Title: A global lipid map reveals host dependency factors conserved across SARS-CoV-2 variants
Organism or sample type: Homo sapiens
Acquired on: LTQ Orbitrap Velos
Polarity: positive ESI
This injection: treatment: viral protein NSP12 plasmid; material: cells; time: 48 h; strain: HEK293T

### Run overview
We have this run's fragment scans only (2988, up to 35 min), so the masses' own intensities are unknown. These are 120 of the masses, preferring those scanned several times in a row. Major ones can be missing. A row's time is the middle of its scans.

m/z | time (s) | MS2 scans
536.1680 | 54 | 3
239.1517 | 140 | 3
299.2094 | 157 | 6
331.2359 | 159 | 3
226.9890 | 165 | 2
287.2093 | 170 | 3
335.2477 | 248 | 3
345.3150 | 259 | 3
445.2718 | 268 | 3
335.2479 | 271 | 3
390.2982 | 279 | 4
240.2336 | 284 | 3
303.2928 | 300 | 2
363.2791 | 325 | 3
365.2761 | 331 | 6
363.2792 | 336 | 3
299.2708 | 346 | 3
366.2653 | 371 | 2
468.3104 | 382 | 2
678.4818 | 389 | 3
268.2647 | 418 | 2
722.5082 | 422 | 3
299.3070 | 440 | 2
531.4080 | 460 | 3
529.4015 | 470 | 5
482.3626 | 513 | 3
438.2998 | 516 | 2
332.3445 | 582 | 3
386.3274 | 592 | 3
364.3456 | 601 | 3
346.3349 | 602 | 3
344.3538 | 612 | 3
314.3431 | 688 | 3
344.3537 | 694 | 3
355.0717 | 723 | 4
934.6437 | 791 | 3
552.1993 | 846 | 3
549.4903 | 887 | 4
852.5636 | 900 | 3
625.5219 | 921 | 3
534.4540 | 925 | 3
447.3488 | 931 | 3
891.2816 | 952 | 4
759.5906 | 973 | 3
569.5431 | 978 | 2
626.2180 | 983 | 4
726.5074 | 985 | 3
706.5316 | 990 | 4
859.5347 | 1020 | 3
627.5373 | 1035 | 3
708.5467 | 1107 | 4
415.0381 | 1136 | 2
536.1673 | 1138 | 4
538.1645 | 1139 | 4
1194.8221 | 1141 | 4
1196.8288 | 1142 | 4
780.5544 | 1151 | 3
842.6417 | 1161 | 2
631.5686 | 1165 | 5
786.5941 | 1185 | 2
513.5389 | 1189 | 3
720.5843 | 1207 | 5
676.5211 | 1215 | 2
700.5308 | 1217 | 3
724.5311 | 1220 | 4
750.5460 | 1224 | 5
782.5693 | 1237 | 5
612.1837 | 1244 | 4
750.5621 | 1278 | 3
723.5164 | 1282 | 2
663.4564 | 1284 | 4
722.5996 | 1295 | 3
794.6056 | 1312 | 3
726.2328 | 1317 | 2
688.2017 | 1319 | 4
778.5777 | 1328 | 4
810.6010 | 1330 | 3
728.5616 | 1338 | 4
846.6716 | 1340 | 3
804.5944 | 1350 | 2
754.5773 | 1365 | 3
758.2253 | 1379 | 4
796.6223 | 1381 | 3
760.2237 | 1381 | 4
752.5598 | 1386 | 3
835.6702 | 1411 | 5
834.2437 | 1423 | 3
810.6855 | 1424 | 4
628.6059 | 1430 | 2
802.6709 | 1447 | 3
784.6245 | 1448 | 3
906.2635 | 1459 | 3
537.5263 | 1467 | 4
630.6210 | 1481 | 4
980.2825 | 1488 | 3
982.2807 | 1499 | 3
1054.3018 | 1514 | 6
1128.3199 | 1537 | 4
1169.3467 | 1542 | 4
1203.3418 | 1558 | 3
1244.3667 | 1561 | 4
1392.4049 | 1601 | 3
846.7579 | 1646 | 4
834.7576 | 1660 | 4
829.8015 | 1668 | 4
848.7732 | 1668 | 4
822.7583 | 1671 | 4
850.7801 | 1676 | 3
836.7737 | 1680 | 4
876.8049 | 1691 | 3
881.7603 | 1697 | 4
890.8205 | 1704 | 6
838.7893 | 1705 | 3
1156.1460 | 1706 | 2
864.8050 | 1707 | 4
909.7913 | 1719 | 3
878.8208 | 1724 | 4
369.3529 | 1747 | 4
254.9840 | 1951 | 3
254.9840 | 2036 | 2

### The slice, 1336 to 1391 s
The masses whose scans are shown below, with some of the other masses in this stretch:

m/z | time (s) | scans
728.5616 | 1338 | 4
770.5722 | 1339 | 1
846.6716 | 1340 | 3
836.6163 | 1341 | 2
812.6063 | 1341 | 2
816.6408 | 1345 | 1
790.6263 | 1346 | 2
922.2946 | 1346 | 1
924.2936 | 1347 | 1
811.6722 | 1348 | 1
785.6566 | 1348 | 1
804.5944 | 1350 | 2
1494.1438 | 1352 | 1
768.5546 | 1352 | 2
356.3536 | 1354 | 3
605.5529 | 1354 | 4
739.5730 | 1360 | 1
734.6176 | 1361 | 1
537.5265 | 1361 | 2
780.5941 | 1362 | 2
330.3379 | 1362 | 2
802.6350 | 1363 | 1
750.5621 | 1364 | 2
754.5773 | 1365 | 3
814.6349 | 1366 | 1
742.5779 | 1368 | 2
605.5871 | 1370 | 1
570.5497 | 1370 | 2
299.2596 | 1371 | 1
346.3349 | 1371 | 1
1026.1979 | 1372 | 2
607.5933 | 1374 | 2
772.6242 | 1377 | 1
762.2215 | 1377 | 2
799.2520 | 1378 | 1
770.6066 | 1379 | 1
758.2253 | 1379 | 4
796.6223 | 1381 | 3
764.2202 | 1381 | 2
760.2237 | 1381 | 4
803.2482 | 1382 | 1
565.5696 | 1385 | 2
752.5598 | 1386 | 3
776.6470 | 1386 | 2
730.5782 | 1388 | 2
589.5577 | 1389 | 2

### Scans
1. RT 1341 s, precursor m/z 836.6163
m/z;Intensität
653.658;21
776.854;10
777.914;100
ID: Tentative composition C46H88NNaO8P+. A better scan would help confirm this. Much of the strong signal is not assigned to this ion.

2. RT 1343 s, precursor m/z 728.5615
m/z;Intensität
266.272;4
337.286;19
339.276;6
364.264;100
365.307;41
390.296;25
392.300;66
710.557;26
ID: Likely formula C41H78NO7P ([M+H]+, ion C41H79NO7P+). Estimated probability 0.93. Likely class: Glycerophospholipids. A better scan would help confirm this.
Peak formulas, by exact mass:
- m/z 365.307 C23H41O3+
- m/z 364.264 C25H34NO+

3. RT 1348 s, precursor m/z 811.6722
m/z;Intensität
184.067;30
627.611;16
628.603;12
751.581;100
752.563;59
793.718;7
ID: Tentative composition C47H92N2O6P+. A better scan would help confirm this.

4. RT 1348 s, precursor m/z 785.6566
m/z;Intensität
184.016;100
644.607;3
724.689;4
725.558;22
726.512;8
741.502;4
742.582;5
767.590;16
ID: Tentative composition C45H90N2O6P+.

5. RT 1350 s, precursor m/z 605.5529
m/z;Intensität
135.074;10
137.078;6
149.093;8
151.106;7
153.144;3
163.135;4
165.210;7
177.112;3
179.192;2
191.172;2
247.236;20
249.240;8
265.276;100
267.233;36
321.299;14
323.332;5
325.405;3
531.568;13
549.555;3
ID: Tentative composition C39H73O4+. A better scan would help confirm this. Much of the strong signal is not assigned to this ion.

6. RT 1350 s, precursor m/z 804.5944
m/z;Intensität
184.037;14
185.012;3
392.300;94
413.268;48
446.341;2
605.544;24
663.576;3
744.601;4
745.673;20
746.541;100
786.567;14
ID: Tentative composition C47H83NO7P+. A better scan would help confirm this.

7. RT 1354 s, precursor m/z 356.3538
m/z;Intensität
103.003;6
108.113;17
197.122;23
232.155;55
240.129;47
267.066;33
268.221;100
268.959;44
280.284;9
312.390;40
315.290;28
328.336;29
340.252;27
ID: Composition C22H46NO2+; not identified further. Much of the strong signal is not assigned to this ion.

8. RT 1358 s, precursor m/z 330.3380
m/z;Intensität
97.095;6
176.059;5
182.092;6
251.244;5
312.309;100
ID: Tentative composition C20H44NO2+. Much of the strong signal is not assigned to this ion.

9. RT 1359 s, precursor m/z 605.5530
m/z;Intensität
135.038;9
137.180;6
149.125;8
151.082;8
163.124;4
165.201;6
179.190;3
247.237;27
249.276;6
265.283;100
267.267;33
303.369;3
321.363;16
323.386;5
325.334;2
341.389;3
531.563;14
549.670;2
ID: Tentative composition C39H73O4+. Much of the strong signal is not assigned to this ion.

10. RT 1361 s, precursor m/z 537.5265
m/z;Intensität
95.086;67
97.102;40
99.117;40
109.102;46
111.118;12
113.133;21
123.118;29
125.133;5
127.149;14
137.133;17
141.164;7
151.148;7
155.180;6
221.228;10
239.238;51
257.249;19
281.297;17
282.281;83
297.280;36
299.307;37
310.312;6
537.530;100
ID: Small ions: 155.180 C11H23+, 151.148 C11H19+, 137.133 C10H17+, 127.149 C9H19+, 125.133 C9H17+, 123.118 C9H15+, 113.133 C8H17+, 111.118 C8H15+, 109.102 C8H13+, 99.117 C7H15+, 97.102 C7H13+, 95.086 C7H11+.

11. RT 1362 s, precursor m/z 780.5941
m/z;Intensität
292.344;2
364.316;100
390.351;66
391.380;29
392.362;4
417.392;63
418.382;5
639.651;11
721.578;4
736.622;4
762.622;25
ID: Tentative composition C45H83NO7P+. A better scan would help confirm this.

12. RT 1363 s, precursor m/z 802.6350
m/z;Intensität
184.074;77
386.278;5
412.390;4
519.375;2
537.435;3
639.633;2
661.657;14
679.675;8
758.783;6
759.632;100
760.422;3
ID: Lipid: PC 37:1 (C45H88NO8P, [M+H]+).
Peak formulas, by exact mass:
- m/z 184.074 C5H15NO4P+

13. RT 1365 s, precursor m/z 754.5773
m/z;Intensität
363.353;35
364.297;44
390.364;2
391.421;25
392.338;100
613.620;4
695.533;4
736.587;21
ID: Tentative composition C43H81NO7P+.

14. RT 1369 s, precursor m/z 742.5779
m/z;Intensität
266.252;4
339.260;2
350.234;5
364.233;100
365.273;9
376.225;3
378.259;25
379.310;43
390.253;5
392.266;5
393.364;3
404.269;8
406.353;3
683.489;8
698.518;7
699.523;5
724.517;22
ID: A weak lead: PE 37:1, C42H82NO8P, [M+H-H2O]+. A better scan would help confirm this. Estimated probability 0.67.
Peak formulas, by exact mass:
- m/z 379.310 C23H41NO3+•
- m/z 350.234 C20H32NO4+

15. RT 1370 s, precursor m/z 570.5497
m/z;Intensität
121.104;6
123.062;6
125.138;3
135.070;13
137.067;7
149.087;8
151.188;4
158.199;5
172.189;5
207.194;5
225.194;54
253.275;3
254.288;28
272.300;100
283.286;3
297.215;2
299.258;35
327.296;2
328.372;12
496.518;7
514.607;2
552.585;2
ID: Tentative composition C35H72NO4+. A better scan would help confirm this. Much of the strong signal is not assigned to this ion.

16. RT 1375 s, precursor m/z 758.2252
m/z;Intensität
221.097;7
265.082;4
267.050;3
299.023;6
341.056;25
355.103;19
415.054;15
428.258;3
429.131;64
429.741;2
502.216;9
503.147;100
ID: Reads as siloxane background ion. A better scan would help confirm this. Estimated probability 0.93.

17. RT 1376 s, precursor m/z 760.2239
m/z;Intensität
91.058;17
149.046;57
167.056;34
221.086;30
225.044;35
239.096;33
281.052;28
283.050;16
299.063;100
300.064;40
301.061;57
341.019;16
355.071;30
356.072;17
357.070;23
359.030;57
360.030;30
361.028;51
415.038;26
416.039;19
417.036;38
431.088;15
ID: Small ions: 149.046 C5H9O5+.

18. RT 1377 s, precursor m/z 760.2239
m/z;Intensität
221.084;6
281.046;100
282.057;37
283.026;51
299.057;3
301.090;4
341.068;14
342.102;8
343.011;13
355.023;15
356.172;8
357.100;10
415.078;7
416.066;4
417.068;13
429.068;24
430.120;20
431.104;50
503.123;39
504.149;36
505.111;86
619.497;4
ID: Reads as siloxane background ion. A better scan would help confirm this. Estimated probability 0.93.

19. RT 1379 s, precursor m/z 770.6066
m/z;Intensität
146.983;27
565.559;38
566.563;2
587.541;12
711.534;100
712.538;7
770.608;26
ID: Likely formula C42H86NO7P ([M+Na]+, ion C42H86NNaO7P+). Estimated probability 0.87.
Peak formulas, by exact mass:
- m/z 770.608 C42H86NNaO7P+ (precursor)
- m/z 711.534 C39H77NaO7P+ (C3H9N lost)
- m/z 565.559 C37H73O3+
- m/z 146.983 C2H5NaO4P+

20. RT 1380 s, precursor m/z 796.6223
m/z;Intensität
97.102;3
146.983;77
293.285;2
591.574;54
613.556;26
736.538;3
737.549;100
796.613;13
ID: Tentative composition C44H88NNaO7P+. Estimated probability 0.80. Likely class: Glycerophospholipids.
Peak formulas, by exact mass:
- m/z 737.549 C41H79NaO7P+ (C3H9N lost)
- m/z 591.574 C39H75O3+
- m/z 146.983 C2H5NaO4P+

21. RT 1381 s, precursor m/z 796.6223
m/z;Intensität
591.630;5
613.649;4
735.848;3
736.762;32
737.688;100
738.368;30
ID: Tentative composition C44H88NNaO7P+. A better scan would help confirm this. Much of the strong signal is not assigned to this ion.

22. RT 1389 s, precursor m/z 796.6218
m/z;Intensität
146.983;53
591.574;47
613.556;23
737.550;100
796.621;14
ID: Tentative composition C44H88NNaO7P+. Estimated probability 0.80. Likely class: Glycerophospholipids.
Peak formulas, by exact mass:
- m/z 796.621 C44H88NNaO7P+ (precursor)
- m/z 737.550 C41H79NaO7P+ (C3H9N lost)
- m/z 591.574 C39H75O3+
- m/z 146.983 C2H5NaO4P+

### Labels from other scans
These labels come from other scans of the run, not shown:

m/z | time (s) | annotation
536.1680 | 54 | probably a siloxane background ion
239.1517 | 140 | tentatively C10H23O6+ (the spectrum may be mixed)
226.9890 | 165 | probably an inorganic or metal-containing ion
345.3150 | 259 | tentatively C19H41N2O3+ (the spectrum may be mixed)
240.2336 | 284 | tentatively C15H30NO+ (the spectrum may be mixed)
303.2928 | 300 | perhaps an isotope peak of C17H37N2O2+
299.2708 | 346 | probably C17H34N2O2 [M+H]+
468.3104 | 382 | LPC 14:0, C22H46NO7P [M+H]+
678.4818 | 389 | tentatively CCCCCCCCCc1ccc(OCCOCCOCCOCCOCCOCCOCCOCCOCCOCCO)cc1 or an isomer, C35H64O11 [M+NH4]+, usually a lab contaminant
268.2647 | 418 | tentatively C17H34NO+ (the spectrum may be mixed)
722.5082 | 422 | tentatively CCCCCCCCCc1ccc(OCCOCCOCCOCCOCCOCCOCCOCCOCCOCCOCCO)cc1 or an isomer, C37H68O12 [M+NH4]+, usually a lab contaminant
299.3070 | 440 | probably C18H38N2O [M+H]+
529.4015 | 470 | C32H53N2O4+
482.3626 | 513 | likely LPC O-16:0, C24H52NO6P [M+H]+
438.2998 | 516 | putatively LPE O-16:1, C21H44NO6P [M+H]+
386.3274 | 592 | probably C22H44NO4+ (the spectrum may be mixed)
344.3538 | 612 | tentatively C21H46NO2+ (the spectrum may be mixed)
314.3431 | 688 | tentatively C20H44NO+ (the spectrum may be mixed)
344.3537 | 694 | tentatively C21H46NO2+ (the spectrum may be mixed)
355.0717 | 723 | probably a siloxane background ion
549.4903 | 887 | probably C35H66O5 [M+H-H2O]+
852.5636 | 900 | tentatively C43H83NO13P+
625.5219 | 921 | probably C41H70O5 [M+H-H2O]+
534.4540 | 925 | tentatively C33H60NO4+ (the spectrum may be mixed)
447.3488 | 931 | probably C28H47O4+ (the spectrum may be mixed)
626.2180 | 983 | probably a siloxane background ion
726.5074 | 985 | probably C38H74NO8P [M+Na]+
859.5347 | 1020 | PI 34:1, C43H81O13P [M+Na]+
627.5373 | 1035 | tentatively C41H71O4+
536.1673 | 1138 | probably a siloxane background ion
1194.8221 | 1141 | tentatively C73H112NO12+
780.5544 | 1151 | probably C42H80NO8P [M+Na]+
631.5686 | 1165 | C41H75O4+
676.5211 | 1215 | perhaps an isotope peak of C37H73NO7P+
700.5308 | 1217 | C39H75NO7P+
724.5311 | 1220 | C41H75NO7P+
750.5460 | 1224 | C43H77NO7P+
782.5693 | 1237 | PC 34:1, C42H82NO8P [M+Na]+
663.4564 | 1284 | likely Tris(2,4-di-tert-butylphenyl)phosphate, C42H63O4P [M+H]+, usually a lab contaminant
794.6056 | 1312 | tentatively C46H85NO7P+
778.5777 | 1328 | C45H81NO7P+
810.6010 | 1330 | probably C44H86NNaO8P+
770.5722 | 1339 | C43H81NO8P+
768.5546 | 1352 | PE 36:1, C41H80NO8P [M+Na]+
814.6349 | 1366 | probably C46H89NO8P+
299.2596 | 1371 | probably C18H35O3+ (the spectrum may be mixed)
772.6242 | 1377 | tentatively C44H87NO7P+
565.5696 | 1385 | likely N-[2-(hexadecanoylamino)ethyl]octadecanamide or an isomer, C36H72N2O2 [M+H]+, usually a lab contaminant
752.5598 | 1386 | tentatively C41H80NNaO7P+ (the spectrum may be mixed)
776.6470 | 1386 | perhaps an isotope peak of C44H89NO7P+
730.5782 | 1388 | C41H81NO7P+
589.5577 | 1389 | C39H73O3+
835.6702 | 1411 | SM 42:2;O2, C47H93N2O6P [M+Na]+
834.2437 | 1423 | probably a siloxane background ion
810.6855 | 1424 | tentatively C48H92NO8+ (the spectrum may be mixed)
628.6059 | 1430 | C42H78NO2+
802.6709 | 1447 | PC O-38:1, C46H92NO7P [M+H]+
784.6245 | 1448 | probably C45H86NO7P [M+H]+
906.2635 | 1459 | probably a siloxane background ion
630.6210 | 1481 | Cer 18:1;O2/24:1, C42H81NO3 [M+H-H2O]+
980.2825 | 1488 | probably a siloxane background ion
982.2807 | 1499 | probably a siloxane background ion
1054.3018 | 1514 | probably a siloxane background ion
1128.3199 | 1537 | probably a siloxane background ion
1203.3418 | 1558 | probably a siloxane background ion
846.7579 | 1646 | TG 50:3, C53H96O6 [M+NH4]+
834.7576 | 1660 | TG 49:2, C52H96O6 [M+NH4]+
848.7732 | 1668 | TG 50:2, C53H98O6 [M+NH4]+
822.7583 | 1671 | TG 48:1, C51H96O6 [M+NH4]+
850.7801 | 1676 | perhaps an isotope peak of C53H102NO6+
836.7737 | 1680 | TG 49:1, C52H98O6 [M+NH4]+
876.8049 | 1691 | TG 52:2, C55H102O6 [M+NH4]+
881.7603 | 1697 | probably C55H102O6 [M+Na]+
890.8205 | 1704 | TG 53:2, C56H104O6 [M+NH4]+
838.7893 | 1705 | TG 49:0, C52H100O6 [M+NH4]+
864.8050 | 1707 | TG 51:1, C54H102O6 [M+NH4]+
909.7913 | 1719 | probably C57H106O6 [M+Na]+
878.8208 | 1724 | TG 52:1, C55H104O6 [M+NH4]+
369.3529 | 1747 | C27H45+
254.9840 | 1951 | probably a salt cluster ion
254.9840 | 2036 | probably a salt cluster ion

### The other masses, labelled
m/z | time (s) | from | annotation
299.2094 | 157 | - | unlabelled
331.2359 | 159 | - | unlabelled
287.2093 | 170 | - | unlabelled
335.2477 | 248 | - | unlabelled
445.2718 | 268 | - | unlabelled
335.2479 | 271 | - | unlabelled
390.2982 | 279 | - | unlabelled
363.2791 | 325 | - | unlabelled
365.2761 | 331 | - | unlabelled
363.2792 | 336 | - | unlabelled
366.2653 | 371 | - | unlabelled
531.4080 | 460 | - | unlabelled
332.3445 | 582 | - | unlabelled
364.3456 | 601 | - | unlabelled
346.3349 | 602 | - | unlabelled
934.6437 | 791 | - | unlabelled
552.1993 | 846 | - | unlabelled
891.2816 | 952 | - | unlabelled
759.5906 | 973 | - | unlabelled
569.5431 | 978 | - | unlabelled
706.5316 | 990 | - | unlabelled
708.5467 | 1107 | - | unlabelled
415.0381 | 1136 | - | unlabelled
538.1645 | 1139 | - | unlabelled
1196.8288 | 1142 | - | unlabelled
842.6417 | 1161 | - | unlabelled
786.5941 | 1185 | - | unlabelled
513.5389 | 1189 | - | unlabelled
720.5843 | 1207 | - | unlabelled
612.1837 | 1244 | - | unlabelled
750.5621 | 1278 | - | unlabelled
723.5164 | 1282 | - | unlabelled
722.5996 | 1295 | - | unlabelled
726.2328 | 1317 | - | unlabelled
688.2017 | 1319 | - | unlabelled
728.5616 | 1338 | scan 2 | probably C41H78NO7P [M+H]+
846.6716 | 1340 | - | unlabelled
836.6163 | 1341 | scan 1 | tentatively C46H88NNaO8P+ (the spectrum may be mixed)
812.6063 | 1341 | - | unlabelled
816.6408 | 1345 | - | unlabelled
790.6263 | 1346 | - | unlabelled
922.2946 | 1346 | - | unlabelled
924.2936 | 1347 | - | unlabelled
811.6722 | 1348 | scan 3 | tentatively C47H92N2O6P+
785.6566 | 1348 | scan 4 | tentatively C45H90N2O6P+
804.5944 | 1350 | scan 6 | tentatively C47H83NO7P+
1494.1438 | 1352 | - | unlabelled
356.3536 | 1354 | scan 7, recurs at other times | probably C22H46NO2+ (the spectrum may be mixed) (perhaps background, or a peak's tail)
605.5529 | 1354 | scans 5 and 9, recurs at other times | tentatively C39H73O4+ (the spectrum may be mixed) (perhaps background, or a peak's tail)
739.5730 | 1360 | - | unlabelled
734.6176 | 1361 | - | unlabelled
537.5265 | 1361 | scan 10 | unlabelled
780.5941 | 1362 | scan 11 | tentatively C45H83NO7P+
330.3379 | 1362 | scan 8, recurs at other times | tentatively C20H44NO2+ (the spectrum may be mixed) (perhaps background, or a peak's tail)
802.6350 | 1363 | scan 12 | PC 37:1, C45H88NO8P [M+H]+
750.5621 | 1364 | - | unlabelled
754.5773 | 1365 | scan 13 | tentatively C43H81NO7P+
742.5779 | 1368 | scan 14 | tentatively PE 37:1, C42H82NO8P [M+H-H2O]+
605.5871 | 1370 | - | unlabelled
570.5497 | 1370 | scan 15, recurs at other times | tentatively C35H72NO4+ (the spectrum may be mixed) (perhaps background, or a peak's tail)
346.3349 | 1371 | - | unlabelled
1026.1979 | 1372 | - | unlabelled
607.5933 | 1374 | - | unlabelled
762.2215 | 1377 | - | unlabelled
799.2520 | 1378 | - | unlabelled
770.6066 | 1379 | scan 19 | probably C42H86NO7P [M+Na]+
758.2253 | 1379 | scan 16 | probably a siloxane background ion
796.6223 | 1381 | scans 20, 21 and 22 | tentatively C44H88NNaO7P+
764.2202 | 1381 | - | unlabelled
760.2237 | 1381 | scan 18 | probably a siloxane background ion
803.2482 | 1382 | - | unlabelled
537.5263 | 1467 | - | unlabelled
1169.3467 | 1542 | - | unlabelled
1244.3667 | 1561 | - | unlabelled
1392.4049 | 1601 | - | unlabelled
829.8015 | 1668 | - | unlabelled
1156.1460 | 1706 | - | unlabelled